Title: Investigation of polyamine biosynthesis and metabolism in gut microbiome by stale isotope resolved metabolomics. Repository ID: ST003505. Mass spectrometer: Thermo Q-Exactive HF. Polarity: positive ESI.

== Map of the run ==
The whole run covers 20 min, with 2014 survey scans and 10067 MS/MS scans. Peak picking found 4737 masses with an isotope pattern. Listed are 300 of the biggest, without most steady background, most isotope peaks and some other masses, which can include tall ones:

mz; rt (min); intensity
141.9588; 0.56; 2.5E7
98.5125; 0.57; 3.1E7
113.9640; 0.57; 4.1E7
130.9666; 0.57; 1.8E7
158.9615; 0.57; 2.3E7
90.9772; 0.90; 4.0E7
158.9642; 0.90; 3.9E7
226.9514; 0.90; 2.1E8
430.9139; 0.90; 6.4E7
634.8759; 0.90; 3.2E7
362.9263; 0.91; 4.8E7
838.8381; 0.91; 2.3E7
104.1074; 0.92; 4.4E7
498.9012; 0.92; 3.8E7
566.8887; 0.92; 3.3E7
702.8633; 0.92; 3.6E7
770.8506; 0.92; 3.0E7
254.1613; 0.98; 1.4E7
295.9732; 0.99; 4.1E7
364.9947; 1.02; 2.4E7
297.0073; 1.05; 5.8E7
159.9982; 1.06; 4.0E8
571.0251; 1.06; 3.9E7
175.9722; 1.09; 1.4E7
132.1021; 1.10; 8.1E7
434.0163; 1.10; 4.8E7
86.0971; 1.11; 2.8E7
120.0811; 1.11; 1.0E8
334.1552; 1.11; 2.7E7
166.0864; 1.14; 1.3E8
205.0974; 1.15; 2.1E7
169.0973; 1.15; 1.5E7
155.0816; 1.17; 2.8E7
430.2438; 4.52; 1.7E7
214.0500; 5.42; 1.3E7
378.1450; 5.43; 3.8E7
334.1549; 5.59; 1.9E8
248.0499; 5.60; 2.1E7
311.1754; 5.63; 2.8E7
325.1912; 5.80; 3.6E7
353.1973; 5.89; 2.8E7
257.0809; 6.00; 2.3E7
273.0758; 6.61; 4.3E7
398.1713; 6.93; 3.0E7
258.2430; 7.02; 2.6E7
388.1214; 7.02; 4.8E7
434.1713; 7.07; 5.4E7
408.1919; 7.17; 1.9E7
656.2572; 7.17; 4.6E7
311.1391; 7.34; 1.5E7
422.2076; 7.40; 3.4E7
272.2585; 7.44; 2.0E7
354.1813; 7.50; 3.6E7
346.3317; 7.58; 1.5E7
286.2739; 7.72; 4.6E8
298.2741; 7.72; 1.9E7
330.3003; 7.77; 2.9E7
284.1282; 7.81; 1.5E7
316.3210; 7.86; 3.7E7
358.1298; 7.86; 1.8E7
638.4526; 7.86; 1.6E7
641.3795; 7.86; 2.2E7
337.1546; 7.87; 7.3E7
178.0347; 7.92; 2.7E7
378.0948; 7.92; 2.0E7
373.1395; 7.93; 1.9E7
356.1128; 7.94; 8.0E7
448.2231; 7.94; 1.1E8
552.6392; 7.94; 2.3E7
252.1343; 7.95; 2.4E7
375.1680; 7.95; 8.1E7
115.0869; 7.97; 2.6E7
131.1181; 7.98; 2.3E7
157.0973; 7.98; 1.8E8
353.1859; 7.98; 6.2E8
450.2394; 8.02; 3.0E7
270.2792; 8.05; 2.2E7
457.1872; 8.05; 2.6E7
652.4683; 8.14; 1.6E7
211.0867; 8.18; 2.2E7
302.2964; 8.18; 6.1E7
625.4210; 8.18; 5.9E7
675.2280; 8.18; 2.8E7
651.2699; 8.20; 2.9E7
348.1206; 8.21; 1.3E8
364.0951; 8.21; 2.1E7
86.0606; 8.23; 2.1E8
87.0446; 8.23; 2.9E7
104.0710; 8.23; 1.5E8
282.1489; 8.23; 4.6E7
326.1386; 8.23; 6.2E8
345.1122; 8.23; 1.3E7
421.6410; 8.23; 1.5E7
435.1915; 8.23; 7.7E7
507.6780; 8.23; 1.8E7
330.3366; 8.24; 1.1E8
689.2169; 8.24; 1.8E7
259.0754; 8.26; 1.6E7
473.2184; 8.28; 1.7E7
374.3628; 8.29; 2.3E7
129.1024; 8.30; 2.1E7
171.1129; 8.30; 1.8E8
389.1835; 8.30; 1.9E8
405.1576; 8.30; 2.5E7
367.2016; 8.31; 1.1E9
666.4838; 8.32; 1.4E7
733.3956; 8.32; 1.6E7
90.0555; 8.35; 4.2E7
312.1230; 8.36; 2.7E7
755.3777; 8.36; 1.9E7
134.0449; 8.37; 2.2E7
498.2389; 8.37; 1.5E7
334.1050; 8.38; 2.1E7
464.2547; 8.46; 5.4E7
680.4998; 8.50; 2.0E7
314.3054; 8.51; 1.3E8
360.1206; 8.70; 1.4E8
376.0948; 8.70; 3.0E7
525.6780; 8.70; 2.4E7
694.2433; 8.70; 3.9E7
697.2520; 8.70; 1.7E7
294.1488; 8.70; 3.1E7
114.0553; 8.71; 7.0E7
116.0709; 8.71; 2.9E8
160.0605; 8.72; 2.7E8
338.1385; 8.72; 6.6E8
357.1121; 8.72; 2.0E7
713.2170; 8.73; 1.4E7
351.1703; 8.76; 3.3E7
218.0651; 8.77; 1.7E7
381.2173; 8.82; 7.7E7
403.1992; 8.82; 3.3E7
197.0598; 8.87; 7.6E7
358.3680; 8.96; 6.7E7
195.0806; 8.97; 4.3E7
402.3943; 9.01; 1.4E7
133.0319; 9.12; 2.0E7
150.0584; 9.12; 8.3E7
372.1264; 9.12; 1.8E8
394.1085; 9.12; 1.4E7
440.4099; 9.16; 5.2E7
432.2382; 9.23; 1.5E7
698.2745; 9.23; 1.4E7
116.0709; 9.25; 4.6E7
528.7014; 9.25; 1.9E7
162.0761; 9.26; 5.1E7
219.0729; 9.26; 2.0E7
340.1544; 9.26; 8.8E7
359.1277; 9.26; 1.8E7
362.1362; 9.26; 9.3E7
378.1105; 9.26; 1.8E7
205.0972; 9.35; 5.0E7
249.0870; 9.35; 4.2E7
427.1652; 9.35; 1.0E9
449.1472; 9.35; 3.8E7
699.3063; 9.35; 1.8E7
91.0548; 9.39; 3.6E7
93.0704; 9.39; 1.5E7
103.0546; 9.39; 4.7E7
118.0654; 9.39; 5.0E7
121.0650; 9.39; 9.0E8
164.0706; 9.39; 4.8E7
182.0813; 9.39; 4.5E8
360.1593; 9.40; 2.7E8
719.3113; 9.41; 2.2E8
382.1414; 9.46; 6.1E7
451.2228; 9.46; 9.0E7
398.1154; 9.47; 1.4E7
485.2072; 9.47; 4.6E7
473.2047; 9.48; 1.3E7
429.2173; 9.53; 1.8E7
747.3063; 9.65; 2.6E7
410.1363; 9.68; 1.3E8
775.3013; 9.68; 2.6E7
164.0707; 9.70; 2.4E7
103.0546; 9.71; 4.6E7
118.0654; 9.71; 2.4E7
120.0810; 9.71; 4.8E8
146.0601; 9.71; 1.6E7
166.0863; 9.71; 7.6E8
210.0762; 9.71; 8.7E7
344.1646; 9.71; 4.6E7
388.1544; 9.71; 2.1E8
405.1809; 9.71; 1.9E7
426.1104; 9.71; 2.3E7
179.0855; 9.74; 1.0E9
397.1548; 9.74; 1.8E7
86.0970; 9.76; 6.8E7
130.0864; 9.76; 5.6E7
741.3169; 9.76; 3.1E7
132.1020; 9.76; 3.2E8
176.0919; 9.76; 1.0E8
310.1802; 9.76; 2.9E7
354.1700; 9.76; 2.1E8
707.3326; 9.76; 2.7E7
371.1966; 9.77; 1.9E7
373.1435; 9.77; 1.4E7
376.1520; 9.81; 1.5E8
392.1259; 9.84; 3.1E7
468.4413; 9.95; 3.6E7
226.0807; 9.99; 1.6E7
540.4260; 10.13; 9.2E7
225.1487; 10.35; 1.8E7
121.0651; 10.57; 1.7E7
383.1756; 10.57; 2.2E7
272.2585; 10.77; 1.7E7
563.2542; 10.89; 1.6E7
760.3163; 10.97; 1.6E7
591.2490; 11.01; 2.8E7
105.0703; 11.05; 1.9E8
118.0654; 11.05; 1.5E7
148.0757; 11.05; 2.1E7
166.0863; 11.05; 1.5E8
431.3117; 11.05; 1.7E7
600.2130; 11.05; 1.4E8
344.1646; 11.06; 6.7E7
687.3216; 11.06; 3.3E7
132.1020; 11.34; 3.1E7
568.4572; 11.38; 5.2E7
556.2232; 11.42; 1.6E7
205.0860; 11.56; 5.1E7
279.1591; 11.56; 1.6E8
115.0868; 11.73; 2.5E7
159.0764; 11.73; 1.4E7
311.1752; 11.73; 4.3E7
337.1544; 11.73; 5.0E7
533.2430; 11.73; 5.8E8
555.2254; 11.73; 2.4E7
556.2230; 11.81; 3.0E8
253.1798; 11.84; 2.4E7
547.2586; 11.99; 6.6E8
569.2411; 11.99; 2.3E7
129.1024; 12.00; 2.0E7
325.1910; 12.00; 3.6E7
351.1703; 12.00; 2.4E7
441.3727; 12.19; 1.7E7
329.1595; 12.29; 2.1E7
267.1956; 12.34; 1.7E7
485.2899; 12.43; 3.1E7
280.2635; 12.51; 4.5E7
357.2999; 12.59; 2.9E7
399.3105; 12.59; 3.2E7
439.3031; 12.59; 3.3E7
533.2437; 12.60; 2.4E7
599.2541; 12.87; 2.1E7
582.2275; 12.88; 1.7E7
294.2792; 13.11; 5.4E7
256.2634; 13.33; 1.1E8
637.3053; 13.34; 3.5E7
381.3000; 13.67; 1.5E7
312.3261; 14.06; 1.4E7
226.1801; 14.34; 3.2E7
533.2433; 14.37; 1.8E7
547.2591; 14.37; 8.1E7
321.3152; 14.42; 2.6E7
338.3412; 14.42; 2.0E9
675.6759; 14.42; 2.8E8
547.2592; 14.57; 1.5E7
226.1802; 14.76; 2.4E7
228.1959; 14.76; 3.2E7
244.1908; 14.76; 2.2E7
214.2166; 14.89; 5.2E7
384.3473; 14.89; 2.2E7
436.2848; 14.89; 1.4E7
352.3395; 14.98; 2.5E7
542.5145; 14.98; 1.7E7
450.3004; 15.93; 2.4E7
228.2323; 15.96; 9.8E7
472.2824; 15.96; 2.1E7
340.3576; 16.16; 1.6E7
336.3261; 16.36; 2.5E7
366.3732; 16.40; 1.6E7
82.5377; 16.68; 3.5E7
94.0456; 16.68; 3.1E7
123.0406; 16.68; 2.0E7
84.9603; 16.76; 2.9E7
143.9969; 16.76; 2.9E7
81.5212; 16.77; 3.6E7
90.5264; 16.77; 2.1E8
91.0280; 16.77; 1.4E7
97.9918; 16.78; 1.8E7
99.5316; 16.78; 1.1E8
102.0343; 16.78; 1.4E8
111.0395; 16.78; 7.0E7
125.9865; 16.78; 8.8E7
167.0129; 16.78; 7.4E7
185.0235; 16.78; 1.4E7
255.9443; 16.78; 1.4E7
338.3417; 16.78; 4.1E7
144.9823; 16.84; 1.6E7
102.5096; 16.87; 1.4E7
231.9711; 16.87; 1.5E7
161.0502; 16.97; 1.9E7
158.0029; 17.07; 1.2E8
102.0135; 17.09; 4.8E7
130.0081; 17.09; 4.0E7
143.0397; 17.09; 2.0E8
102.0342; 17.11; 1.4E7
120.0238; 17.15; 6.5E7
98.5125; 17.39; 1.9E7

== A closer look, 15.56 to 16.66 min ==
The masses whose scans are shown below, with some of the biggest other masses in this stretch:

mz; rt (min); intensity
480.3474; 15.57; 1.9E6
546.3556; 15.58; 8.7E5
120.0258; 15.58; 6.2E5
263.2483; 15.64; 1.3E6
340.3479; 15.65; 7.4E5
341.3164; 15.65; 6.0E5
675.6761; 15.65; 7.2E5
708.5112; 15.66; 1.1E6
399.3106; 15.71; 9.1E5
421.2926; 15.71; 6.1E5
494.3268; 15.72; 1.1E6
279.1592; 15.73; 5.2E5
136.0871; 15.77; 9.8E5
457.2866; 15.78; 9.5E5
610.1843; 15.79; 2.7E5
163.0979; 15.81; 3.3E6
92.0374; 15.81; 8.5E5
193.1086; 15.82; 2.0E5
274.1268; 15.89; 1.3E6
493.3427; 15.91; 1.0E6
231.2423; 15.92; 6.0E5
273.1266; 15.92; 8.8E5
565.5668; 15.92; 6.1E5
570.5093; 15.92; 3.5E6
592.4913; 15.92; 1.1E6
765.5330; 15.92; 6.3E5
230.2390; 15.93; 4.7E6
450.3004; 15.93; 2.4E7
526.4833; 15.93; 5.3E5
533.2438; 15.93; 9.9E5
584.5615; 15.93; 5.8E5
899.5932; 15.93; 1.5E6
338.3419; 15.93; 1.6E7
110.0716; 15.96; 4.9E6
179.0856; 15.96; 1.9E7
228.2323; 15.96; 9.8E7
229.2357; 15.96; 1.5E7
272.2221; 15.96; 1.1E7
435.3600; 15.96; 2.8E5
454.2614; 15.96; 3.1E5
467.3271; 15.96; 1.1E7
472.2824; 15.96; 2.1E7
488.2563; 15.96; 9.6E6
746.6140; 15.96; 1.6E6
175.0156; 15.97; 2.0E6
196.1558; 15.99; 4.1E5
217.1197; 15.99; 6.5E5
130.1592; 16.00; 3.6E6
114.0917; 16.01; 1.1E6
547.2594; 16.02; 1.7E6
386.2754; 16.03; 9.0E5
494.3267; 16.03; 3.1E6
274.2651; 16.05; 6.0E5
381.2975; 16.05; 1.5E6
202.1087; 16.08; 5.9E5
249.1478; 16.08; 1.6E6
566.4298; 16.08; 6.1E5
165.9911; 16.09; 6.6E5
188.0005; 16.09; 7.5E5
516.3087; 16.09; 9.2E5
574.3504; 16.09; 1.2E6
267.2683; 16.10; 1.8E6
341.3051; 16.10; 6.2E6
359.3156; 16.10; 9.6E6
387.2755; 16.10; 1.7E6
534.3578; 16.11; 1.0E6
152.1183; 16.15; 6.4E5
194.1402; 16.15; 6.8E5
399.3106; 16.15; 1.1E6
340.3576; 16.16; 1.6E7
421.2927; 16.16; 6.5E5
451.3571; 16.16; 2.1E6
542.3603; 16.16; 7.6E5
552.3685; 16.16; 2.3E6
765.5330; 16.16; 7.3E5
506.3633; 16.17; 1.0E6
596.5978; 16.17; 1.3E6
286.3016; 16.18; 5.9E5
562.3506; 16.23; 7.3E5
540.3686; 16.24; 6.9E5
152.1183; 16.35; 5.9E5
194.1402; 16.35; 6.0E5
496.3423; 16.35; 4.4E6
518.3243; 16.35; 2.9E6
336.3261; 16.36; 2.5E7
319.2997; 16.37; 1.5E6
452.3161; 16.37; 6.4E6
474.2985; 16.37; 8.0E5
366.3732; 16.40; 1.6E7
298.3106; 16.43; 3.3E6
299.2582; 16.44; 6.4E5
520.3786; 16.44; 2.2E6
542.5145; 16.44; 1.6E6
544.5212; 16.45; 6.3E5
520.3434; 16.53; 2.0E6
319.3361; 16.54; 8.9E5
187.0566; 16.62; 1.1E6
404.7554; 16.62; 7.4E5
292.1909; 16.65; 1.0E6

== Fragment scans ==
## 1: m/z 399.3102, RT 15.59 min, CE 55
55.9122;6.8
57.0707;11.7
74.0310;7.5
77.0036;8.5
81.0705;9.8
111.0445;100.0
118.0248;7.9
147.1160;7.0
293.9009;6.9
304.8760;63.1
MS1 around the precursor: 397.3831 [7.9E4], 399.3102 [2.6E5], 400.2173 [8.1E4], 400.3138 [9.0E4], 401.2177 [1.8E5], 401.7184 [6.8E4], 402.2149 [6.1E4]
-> Best ion formula, uncertain: C23H43O5+. A better scan would help confirm this.
Peaks: 57.0707 C4H9+ | 81.0705 C6H9+ | 111.0445 C6H7O2+

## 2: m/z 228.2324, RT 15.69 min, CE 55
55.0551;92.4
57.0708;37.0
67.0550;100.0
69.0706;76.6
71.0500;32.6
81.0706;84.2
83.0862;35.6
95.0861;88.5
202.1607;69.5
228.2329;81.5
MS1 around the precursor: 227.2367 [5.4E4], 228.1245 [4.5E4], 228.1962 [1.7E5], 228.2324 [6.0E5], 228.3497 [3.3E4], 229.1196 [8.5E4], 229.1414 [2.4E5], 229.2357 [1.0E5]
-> C14H30NO+; most likely C14H29NO as [M+H]+. No structure assigned.
Peaks: 55.0551 C4H7+ | 57.0708 C4H9+ | 67.0550 C5H7+ | 69.0706 C5H9+ | 71.0500 C4H7O+ | 81.0706 C6H9+ | 83.0862 C6H11+ | 95.0861 C7H11+ | 228.2329 C14H30NO+ (precursor)

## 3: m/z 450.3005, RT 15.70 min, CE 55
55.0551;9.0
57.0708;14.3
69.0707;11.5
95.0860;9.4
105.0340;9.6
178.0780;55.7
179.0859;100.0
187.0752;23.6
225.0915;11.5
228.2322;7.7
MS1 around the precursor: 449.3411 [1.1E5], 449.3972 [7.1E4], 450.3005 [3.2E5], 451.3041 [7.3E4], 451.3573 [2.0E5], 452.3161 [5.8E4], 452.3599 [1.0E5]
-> The ion is C29H40NO3+.
Peaks: 55.0551 C4H7+ | 57.0708 C4H9+ | 69.0707 C5H9+ | 95.0860 C7H11+ | 105.0340 C7H5O+ | 178.0780 C14H10+• | 179.0859 C14H11+ | 225.0915 C15H13O2+

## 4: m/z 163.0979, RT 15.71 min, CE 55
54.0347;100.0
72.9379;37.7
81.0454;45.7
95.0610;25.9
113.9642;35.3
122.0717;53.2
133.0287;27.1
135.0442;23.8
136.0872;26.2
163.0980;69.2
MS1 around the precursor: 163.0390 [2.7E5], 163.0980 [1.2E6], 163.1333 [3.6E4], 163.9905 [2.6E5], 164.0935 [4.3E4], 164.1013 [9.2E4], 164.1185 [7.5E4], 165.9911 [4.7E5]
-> The ion is C8H11N4+.
Peaks: 54.0347 C3H4N+ | 81.0454 C4H5N2+ loss of C4H6N2 | 95.0610 C5H7N2+ loss of C3H4N2 | 122.0717 C6H8N3+ loss of C2H3N | 136.0872 C7H10N3+ loss of HCN | 163.0980 C8H11N4+ (precursor)

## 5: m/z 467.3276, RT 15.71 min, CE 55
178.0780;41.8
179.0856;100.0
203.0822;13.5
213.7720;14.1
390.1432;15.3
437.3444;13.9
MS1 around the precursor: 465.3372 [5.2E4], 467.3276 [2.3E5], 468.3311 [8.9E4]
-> Elutes with scan 3, and the two masses fit one molecule, C29H39NO3, as [M+H]+ there and [M+NH4]+ here. So this ion is probably C29H43N2O3+.
Peaks: 178.0780 C14H10+• | 179.0856 C14H11+ | 203.0822 C11H11N2O2+

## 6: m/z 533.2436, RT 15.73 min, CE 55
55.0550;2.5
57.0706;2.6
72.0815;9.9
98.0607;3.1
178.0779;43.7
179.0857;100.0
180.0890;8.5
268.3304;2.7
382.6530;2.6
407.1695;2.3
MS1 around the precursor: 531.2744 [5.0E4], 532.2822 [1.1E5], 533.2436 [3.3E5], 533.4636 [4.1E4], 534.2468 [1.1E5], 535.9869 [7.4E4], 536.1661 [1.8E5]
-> C34H33N2O4+; most likely C34H32N2O4 as [M+H]+. No structure assigned.
Peaks: 72.0815 C4H10N+ | 178.0779 C14H10+• | 179.0857 C14H11+
Chance of each structure for C34H32N2O4 [M+H]+: O=C(NCCCCNC(=O)OCC1c2ccccc2-c2ccccc21)OCC1c2ccccc2-c2ccccc21 (in silico) 0.23 | other 0.77

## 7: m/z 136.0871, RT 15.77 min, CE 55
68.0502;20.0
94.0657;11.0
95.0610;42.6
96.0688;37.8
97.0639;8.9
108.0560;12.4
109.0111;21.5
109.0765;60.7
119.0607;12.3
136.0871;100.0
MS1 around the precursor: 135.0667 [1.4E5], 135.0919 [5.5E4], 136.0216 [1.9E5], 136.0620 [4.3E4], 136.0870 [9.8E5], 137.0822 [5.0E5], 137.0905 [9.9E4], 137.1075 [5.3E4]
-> The ion is C7H10N3+.
Peaks: 68.0502 C4H6N+ loss of C3H4N2 | 94.0657 C6H8N+ loss of CH2N2 | 95.0610 C5H7N2+ loss of C2H3N | 108.0560 C5H6N3+ loss of C2H4 | 109.0765 C6H9N2+ loss of HCN | 119.0607 C7H7N2+ loss of NH3 | 136.0871 C7H10N3+ (precursor)

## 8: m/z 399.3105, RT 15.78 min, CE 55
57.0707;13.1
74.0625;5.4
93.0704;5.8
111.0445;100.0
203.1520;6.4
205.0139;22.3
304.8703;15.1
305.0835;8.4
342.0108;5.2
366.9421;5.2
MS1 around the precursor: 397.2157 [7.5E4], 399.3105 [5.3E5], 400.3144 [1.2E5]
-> C23H43O5+; most likely C23H42O5 as [M+H]+. No structure assigned.
Peaks: 57.0707 C4H9+ | 93.0704 C7H9+ | 111.0445 C6H7O2+

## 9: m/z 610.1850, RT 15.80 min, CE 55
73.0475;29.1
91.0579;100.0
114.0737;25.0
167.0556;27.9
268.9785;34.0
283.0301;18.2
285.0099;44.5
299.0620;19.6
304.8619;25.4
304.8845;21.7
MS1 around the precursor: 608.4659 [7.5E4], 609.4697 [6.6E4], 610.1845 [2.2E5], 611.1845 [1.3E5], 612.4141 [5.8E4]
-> Unassigned.

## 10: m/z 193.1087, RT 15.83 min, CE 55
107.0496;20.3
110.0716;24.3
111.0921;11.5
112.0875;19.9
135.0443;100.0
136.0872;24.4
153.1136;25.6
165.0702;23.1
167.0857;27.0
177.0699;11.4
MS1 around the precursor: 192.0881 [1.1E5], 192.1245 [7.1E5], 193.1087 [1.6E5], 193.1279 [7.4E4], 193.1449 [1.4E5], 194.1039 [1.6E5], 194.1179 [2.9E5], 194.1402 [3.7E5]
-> Best ion formula, uncertain: C9H13N4O+. This spectrum alone may not be enough to confirm it. The spectrum may be mixed.
Peaks: 107.0496 C7H7O+ loss of C2H6N4 | 110.0716 C5H8N3+ loss of C4H5NO | 111.0921 C6H11N2+ loss of C3H2N2O | 112.0875 C5H10N3+ loss of C4H3NO | 135.0443 C6H5N3O+• | 136.0872 C7H10N3+ loss of C2H3NO

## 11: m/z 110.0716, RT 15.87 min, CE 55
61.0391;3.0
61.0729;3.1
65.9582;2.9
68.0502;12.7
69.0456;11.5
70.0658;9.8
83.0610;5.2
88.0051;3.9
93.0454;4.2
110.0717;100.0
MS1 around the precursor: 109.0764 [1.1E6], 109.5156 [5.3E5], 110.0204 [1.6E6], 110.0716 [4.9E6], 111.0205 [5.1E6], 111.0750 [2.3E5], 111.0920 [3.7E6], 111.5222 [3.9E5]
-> The ion is C5H8N3+.
Peaks: 68.0502 C4H6N+ loss of CH2N2 | 69.0456 C3H5N2+ loss of C2H3N | 70.0658 C4H8N+ loss of CN2 | 83.0610 C4H7N2+ loss of HCN | 93.0454 C5H5N2+ loss of NH3 | 110.0717 C5H8N3+ (precursor)

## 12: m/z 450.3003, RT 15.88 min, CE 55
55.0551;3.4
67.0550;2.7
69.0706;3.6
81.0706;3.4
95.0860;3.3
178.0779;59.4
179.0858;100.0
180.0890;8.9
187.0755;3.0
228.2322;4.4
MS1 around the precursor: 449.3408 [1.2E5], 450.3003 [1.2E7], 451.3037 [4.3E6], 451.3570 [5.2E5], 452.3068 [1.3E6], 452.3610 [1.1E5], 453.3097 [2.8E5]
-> The ion is C29H40NO3+.
Peaks: 178.0779 C14H10+• | 179.0858 C14H11+

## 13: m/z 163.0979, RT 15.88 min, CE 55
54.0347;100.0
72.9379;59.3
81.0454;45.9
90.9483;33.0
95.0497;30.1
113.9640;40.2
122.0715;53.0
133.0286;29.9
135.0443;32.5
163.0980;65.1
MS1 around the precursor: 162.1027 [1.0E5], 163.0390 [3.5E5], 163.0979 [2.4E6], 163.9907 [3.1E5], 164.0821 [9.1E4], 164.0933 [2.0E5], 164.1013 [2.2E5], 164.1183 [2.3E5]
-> The ion is C8H11N4+.
Peaks: 54.0347 C3H4N+ | 81.0454 C4H5N2+ loss of C4H6N2 | 122.0715 C6H8N3+ loss of C2H3N | 163.0980 C8H11N4+ (precursor)

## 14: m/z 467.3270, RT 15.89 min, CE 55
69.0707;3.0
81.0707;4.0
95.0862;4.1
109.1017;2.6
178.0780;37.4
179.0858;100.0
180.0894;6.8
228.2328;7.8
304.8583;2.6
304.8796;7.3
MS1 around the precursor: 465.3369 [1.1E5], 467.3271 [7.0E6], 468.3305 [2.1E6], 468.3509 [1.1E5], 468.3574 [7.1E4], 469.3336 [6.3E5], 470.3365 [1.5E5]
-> Comes out with scan 3, and together they fit one molecule, C29H39NO3, as [M+H]+ there and [M+NH4]+ here. So this ion is probably C29H43N2O3+.
Peaks: 95.0862 C7H11+ | 178.0780 C14H10+• | 179.0858 C14H11+ | 228.2328 C14H30NO+

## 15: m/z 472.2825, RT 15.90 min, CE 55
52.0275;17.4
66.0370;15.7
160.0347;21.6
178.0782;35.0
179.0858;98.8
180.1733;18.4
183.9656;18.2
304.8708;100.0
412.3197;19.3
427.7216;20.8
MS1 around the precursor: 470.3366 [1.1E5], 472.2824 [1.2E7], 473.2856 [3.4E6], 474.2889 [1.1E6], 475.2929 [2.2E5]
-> Comes out with scan 14, and the two masses fit one molecule, C29H39NO3, as [M+NH4]+ there and [M+Na]+ here. That would make the ion C29H39NNaO3+.

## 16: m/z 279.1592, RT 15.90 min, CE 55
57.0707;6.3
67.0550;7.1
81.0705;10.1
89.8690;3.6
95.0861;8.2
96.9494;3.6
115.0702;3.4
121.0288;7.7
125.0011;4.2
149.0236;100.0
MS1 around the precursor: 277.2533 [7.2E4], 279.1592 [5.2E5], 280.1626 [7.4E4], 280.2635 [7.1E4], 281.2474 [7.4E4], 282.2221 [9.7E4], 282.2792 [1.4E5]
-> C16H23O4+; most likely C16H22O4 as [M+H]+. No structure assigned. Class: Benzene and substituted derivatives.
Peaks: 57.0707 C4H9+ | 67.0550 C5H7+ | 81.0705 C6H9+ | 95.0861 C7H11+ | 121.0288 C7H5O2+ | 149.0236 C8H5O3+

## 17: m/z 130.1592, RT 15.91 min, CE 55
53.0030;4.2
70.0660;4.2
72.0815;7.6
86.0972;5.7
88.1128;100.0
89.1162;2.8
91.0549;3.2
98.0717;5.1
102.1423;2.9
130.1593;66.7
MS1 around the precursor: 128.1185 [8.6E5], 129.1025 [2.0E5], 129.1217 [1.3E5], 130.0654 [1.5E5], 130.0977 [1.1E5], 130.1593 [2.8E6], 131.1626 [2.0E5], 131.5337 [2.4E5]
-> The ion is C8H20N+.
Peaks: 72.0815 C4H10N+ loss of C4H10 | 86.0972 C5H12N+ loss of C3H8 | 88.1128 C5H14N+ loss of C3H6 | 130.1593 C8H20N+ (precursor)

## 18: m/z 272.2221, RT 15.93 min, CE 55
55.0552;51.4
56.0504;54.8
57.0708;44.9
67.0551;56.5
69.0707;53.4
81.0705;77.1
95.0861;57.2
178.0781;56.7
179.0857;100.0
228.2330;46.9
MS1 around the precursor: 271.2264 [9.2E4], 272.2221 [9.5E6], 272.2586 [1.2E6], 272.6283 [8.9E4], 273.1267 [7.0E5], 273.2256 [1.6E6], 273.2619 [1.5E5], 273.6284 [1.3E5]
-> The ion is C15H30NO3+.
Peaks: 55.0552 C4H7+ | 56.0504 C3H6N+ | 57.0708 C4H9+ | 67.0551 C5H7+ | 69.0707 C5H9+ | 81.0705 C6H9+ | 95.0861 C7H11+ | 228.2330 C14H30NO+ loss of CO2

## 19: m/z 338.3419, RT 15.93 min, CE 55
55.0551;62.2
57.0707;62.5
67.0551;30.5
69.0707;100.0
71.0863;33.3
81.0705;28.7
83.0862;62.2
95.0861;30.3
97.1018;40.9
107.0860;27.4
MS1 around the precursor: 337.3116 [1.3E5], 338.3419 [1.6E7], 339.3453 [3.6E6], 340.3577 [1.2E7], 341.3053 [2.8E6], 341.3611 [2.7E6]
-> A weak lead: FA 22:1 amide, C22H43NO, [M+H]+.
Peaks: 55.0551 C4H7+ | 57.0707 C4H9+ | 67.0551 C5H7+ | 69.0707 C5H9+ | 71.0863 C5H11+ | 81.0705 C6H9+ | 83.0862 C6H11+ | 95.0861 C7H11+ | 97.1018 C7H13+ | 107.0860 C8H11+

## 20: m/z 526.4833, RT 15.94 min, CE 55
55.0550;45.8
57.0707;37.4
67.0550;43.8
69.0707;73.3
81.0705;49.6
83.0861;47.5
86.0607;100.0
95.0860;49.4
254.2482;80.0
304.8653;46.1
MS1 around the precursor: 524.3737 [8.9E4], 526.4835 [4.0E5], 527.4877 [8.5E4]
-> Best ion formula, uncertain: C32H64NO4+.
Peaks: 55.0550 C4H7+ | 57.0707 C4H9+ | 67.0550 C5H7+ | 69.0707 C5H9+ | 81.0705 C6H9+ | 83.0861 C6H11+ | 95.0860 C7H11+ | 254.2482 C16H32NO+

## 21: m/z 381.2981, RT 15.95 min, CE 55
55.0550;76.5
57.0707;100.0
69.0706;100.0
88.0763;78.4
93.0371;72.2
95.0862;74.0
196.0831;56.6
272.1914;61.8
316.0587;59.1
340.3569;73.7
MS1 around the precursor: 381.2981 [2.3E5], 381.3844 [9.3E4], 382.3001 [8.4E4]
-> The ion is C21H42NaO4+. This ion alone may not settle the call. Much of the strong signal is not assigned to this ion.

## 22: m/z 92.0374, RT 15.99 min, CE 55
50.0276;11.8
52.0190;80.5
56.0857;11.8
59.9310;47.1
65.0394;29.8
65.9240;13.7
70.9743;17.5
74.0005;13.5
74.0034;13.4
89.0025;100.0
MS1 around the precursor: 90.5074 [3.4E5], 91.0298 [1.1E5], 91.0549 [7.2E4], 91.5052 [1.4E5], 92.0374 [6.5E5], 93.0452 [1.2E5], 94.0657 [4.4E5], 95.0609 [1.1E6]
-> Neutral losses: C2H2O to 50.0276.

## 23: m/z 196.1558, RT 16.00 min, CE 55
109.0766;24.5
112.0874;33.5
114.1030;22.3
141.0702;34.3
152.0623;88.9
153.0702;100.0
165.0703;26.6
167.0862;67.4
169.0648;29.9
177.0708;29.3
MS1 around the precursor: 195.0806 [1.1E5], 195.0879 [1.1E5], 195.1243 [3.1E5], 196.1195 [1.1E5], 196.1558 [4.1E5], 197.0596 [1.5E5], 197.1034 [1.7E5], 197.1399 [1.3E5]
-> The ion is C9H18N5+. This ion alone may not settle the call. Much of the strong signal is not assigned to this ion.

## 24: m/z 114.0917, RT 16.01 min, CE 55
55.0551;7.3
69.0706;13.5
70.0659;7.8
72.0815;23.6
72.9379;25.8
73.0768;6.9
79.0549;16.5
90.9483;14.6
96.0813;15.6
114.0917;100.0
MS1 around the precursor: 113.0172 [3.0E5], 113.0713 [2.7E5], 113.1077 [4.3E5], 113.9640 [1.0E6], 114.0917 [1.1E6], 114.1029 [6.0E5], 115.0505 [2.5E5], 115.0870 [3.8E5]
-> C6H12NO+; most likely C6H11NO as [M+H]+. No structure assigned. The spectrum may be mixed.
Peaks: 55.0551 C4H7+ loss of C2H5NO | 69.0706 C5H9+ loss of CH3NO | 70.0659 C4H8N+ loss of C2H4O | 72.0815 C4H10N+ loss of C2H2O | 79.0549 C6H7+ loss of H2O + NH3 | 96.0813 C6H10N+ loss of H2O | 114.0917 C6H12NO+ (precursor)
Chance of each structure for C6H11NO [M+H]+: Caprolactam, OC1=NCCCCC1 0.18 | 3-iminohexan-2-one, CCCC(=N)C(C)=O 0.06 | other 0.76

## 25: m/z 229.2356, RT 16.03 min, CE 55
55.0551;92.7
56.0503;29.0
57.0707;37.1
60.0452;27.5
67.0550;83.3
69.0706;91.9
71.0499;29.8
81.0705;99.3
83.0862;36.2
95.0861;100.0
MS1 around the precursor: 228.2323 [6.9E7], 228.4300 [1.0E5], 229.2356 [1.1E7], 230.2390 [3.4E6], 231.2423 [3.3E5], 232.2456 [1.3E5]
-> C14H30NO+; most likely C14H29NO as [M+H]+. No structure assigned. What was isolated is the M+1 isotope of that ion.

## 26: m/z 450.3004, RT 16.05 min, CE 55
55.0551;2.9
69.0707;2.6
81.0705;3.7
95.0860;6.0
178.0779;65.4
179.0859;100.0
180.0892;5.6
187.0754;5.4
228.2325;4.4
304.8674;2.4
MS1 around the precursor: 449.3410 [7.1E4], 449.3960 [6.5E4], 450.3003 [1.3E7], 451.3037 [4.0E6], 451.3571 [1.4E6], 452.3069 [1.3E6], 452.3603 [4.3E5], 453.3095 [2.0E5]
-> Comes out with scan 14, and the two masses fit one molecule, C29H39NO3, as [M+NH4]+ there and [M+H]+ here. The ion is then C29H40NO3+.
Peaks: 95.0860 C7H11+ | 178.0779 C14H10+• | 179.0859 C14H11+ | 187.0754 C12H11O2+ | 228.2325 C14H30NO+

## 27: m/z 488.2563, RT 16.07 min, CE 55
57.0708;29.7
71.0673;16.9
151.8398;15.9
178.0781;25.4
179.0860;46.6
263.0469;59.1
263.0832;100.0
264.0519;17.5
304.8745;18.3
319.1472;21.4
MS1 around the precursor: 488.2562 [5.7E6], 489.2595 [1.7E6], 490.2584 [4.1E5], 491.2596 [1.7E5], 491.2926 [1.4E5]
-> Elutes with scan 14, and the two masses fit one molecule, C29H39NO3, as [M+NH4]+ there and [M+K]+ here. That would make the ion C29H39KNO3+.

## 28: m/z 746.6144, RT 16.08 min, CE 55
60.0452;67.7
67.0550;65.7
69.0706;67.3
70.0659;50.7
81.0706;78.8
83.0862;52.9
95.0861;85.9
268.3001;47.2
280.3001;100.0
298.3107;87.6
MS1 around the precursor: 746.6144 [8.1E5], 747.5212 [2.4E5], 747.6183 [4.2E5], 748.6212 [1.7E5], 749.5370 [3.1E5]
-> Best ion formula, uncertain: C42H84NO9+.
Peaks: 60.0452 C2H6NO+ | 67.0550 C5H7+ | 69.0706 C5H9+ | 70.0659 C4H8N+ | 81.0706 C6H9+ | 83.0862 C6H11+ | 95.0861 C7H11+

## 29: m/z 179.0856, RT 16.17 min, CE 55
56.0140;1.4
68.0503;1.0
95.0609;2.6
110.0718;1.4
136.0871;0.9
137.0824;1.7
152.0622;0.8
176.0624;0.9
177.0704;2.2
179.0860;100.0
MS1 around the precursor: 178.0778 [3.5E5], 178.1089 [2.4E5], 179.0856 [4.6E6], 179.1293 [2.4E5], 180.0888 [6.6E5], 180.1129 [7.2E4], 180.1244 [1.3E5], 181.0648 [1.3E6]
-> The ion is C14H11+. A better scan would help confirm this.

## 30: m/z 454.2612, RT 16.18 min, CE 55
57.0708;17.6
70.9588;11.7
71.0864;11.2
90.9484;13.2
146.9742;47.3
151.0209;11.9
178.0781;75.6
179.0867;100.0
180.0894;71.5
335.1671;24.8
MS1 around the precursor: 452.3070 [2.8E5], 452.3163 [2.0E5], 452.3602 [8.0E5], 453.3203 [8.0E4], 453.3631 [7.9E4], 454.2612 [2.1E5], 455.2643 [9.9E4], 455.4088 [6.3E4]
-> Small ions: 71.0864 C5H11+.

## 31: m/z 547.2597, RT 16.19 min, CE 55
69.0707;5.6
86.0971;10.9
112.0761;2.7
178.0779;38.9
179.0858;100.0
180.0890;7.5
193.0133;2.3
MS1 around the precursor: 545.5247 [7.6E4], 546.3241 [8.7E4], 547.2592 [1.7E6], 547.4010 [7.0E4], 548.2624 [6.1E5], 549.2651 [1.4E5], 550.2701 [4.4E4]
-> Best ion formula, uncertain: C35H35N2O4+.
Peaks: 69.0707 C5H9+ | 86.0971 C5H12N+ | 178.0779 C14H10+• | 179.0858 C14H11+

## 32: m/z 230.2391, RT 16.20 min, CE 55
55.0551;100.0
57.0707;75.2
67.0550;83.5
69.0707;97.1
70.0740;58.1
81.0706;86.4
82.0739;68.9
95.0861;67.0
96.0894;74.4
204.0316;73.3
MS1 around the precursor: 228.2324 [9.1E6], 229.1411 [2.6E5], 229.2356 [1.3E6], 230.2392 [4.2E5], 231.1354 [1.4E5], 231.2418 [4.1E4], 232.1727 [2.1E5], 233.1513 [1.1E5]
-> Best ion formula, uncertain: C14H30NO+. What was isolated is the M+2 isotope of that ion.

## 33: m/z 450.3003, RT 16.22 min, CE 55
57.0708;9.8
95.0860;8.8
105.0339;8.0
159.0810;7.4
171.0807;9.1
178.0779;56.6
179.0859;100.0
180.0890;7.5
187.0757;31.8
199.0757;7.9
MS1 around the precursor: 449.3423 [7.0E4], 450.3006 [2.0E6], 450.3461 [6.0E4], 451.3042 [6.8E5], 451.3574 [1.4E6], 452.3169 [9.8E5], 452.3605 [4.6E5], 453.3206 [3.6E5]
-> This mass peaks at the same time as that of scan 14, and together they fit one molecule, C29H39NO3, as [M+NH4]+ there and [M+H]+ here. The ion is then C29H40NO3+.
Peaks: 57.0708 C4H9+ | 95.0860 C7H11+ | 105.0339 C7H5O+ | 159.0810 C11H11O+ | 171.0807 C12H11O+ | 178.0779 C14H10+• | 179.0859 C14H11+ | 187.0757 C12H11O2+ | 199.0757 C13H11O2+

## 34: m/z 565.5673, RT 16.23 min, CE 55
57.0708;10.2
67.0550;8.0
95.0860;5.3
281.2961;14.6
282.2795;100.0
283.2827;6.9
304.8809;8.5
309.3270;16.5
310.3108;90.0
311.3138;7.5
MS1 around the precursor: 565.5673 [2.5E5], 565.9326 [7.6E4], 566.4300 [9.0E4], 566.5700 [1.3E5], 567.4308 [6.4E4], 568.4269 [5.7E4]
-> Tentatively N-[2-(hexadecanoylamino)ethyl]octadecanamide, CCCCCCCCCCCCCCCCCC(=O)NCCNC(=O)CCCCCCCCCCCCCCC or a related isomer (C36H72N2O2, [M+H]+).
Peaks: 57.0708 C4H9+ | 67.0550 C5H7+ | 95.0860 C7H11+ | 281.2961 C18H37N2+ | 282.2795 C18H36NO+ | 309.3270 C20H41N2+

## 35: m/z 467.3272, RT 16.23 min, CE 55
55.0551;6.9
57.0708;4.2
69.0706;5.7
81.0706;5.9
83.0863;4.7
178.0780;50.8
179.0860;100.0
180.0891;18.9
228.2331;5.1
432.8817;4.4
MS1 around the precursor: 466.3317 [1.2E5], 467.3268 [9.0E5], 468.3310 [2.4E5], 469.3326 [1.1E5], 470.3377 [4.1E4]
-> This mass peaks at the same time as that of scan 3, and together they fit one molecule, C29H39NO3, as [M+H]+ there and [M+NH4]+ here. The ion is then C29H43N2O3+.
Peaks: 55.0551 C4H7+ | 57.0708 C4H9+ | 69.0706 C5H9+ | 81.0706 C6H9+ | 83.0863 C6H11+ | 178.0780 C14H10+• | 179.0860 C14H11+ | 228.2331 C14H30NO+

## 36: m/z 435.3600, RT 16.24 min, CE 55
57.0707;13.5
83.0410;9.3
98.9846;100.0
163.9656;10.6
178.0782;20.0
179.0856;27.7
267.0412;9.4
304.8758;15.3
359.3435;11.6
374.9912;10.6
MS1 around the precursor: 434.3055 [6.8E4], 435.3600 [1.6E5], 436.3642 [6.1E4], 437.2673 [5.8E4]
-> Likely Tris(2-ethylhexyl)phosphate, CCCCC(CC)COP(=O)(OCC(CC)CCCC)OCC(CC)CCCC or a close isomer (C24H51O4P, [M+H]+).
Peaks: 57.0707 C4H9+ | 98.9846 H4O4P+
Chance of each structure for C24H51O4P [M+H]+: Tris(2-ethylhexyl)phosphate, CCCCC(CC)COP(=O)(OCC(CC)CCCC)OCC(CC)CCCC 0.39 | 2-ethylhexyl bis(6-methylheptyl) phosphate, CCCCC(CC)COP(=O)(OCCCCCC(C)C)OCCCCCC(C)C 0.05 | bis(2-ethylhexyl) 6-methylheptyl phosphate, CCCCC(CC)COP(=O)(OCCCCCC(C)C)OCC(CC)CCCC 0.03 | other 0.53

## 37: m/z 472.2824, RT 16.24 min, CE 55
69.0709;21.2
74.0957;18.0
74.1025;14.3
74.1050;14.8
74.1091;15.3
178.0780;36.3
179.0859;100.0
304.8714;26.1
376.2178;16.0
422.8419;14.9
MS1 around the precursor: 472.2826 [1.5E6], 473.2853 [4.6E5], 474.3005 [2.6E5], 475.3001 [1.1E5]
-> This mass peaks at the same time as that of scan 14, and together they fit one molecule, C29H39NO3, as [M+NH4]+ there and [M+Na]+ here. The ion is then C29H39NNaO3+.
Peaks: 69.0709 C5H9+ | 178.0780 C14H10+• | 179.0859 C14H11+

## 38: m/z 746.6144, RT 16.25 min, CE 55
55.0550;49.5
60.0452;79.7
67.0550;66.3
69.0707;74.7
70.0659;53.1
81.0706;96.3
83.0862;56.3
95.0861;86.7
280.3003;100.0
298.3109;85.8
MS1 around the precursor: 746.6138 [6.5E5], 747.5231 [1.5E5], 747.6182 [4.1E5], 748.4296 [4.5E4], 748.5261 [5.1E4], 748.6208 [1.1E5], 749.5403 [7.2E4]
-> Likely the lipid HexCer 36:0;O3 (C42H83NO9, [M+H]+).
Peaks: 55.0550 C4H7+ | 60.0452 C2H6NO+ | 67.0550 C5H7+ | 69.0707 C5H9+ | 70.0659 C4H8N+ | 81.0706 C6H9+ | 83.0862 C6H11+ | 95.0861 C7H11+ | 280.3003 C19H38N+ | 298.3109 C19H40NO+

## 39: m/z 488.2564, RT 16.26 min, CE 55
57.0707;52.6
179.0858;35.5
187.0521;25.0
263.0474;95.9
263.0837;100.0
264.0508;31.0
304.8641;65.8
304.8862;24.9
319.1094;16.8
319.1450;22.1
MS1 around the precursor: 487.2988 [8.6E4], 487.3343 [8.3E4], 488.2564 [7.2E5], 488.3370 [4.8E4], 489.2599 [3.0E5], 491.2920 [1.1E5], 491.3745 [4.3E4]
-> This mass peaks at the same time as that of scan 14, and together they fit one molecule, C29H39NO3, as [M+NH4]+ there and [M+K]+ here. That would make the ion C29H39KNO3+.
Peaks: 57.0707 C4H9+ | 179.0858 C14H11+ | 187.0521 C10H12KO+ | 263.0474 C15H12KO2+ | 263.0837 C16H16KO+

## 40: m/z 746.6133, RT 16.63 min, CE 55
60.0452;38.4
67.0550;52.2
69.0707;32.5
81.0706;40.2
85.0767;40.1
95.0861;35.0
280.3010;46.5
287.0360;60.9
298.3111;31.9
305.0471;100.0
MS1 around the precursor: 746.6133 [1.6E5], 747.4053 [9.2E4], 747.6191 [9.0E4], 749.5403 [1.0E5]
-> Small ions: 95.0861 C7H11+, 85.0767 C4H9N2+, 81.0706 C6H9+, 69.0707 C5H9+, 67.0550 C5H7+, 60.0452 C2H6NO+.

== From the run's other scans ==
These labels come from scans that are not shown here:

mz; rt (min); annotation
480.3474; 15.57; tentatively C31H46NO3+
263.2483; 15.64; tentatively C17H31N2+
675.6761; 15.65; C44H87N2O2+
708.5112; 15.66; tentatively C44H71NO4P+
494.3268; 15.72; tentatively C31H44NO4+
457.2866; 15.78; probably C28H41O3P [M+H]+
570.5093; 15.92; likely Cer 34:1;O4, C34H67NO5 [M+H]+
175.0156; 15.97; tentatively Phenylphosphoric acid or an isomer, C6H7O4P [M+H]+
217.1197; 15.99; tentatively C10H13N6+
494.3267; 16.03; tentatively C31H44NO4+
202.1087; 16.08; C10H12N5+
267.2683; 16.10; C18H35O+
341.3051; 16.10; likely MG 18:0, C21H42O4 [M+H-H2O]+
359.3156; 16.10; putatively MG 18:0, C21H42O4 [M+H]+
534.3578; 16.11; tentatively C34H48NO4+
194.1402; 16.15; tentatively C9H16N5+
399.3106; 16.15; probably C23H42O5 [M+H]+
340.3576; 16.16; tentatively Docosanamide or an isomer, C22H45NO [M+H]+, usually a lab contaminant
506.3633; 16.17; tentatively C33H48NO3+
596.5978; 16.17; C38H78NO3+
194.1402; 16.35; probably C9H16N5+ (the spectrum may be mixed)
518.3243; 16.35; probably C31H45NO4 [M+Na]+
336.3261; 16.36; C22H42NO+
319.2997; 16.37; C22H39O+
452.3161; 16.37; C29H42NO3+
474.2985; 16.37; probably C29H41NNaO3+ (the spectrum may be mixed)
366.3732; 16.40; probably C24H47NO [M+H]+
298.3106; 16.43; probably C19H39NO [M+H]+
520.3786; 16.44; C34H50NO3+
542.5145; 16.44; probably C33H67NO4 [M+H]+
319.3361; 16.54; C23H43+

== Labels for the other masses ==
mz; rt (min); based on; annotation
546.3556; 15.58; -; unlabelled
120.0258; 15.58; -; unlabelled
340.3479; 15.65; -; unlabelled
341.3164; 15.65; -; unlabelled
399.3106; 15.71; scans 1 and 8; probably C23H42O5 [M+H]+
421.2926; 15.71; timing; probably [M+Na]+ of the molecule that gives 399.3106 (C23H42O5)
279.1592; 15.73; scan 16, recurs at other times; probably C16H22O4 [M+H]+ (perhaps background, or a peak's tail)
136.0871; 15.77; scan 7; C7H10N3+
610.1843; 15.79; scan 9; unlabelled
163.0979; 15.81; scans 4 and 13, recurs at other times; C8H11N4+ (perhaps background, or a peak's tail)
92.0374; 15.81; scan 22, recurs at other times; unlabelled (perhaps background, or a peak's tail)
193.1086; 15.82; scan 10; tentatively C9H13N4O+ (the spectrum may be mixed)
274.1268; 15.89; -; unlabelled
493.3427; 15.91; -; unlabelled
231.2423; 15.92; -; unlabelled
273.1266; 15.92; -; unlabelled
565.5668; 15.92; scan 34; tentatively N-[2-(hexadecanoylamino)ethyl]octadecanamide or an isomer, C36H72N2O2 [M+H]+, usually a lab contaminant
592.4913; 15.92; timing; probably [M+Na]+ of the molecule that gives 570.5093 (likely Cer 34:1;O4)
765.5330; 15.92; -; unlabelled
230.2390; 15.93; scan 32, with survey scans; probably an isotope peak of 228.2323
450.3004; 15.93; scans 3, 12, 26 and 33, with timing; probably [M+H]+ of the molecule that gives 472.2824 (C29H39NO3)
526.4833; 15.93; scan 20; tentatively C32H64NO4+
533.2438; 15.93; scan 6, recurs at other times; probably C34H32N2O4 [M+H]+ (perhaps background, or a peak's tail)
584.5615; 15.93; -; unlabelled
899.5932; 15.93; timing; probably [2M+H]+ of the molecule that gives 472.2824 (C29H39NO3)
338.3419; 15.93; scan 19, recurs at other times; tentatively FA 22:1 amide, C22H43NO [M+H]+, usually a lab contaminant (perhaps background, or a peak's tail)
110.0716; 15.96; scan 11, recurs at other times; C5H8N3+ (perhaps background, or a peak's tail)
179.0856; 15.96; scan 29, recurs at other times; probably C14H11+ (perhaps background, or a peak's tail)
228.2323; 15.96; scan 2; probably C14H29NO [M+H]+
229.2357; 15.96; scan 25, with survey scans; probably an isotope peak of 228.2323
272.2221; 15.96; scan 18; C15H30NO3+
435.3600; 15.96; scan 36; likely Tris(2-ethylhexyl)phosphate or an isomer, C24H51O4P [M+H]+, usually a lab contaminant
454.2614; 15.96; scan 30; unlabelled
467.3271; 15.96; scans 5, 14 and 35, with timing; probably [M+NH4]+ of the molecule that gives 472.2824 (C29H39NO3)
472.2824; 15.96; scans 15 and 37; probably C29H39NO3 [M+Na]+
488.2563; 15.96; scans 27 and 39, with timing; probably [M+K]+ of the molecule that gives 472.2824 (C29H39NO3)
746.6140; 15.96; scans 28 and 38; likely HexCer 36:0;O3, C42H83NO9 [M+H]+
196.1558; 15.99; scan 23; probably C9H18N5+ (the spectrum may be mixed)
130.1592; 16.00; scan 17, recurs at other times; C8H20N+ (perhaps background, or a peak's tail)
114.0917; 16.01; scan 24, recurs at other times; probably C6H11NO [M+H]+ (the spectrum may be mixed) (perhaps background, or a peak's tail)
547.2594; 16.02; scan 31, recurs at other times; tentatively C35H35N2O4+ (perhaps background, or a peak's tail)
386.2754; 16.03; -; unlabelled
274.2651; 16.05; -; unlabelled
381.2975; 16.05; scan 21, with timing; probably [M+Na]+ of the molecule that gives 359.3156 (putatively MG 18:0)
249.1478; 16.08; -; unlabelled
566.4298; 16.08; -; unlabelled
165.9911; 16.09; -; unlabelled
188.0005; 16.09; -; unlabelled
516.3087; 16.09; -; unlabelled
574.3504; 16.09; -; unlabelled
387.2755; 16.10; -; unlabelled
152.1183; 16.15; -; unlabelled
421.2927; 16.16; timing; probably [M+Na]+ of the molecule that gives 399.3106 (C23H42O5)
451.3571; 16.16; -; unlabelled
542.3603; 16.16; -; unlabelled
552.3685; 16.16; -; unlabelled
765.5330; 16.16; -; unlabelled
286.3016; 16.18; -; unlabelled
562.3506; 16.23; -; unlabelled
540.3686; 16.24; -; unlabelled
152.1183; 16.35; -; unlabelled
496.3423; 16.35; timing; probably [M+H]+ of the molecule that gives 518.3243 (C31H45NO4)
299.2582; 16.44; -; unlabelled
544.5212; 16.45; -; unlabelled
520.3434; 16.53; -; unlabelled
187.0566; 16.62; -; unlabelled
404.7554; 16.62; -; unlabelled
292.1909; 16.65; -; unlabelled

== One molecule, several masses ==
- At 15.71 min, 2 masses probably come from one molecule, C23H42O5: 399.3106 [M+H]+ and 421.2926 [M+Na]+.
- At 15.92 min, 2 masses probably come from one molecule, likely Cer 34:1;O4 (C34H67NO5): 570.5093 [M+H]+ and 592.4913 [M+Na]+.
- At 15.96 min, 5 masses probably come from one molecule, C29H39NO3: 472.2824 [M+Na]+, 450.3004 [M+H]+, 467.3271 [M+NH4]+, 488.2563 [M+K]+ and 899.5932 [2M+H]+.
- At 16.10 min, 2 masses probably come from one molecule, putatively MG 18:0 (C21H42O4): 359.3156 [M+H]+ and 381.2975 [M+Na]+.
- At 16.15 min, 2 masses probably come from one molecule, C23H42O5: 399.3106 [M+H]+ and 421.2927 [M+Na]+.
- At 16.35 min, 2 masses probably come from one molecule, C31H45NO4: 518.3243 [M+Na]+ and 496.3423 [M+H]+.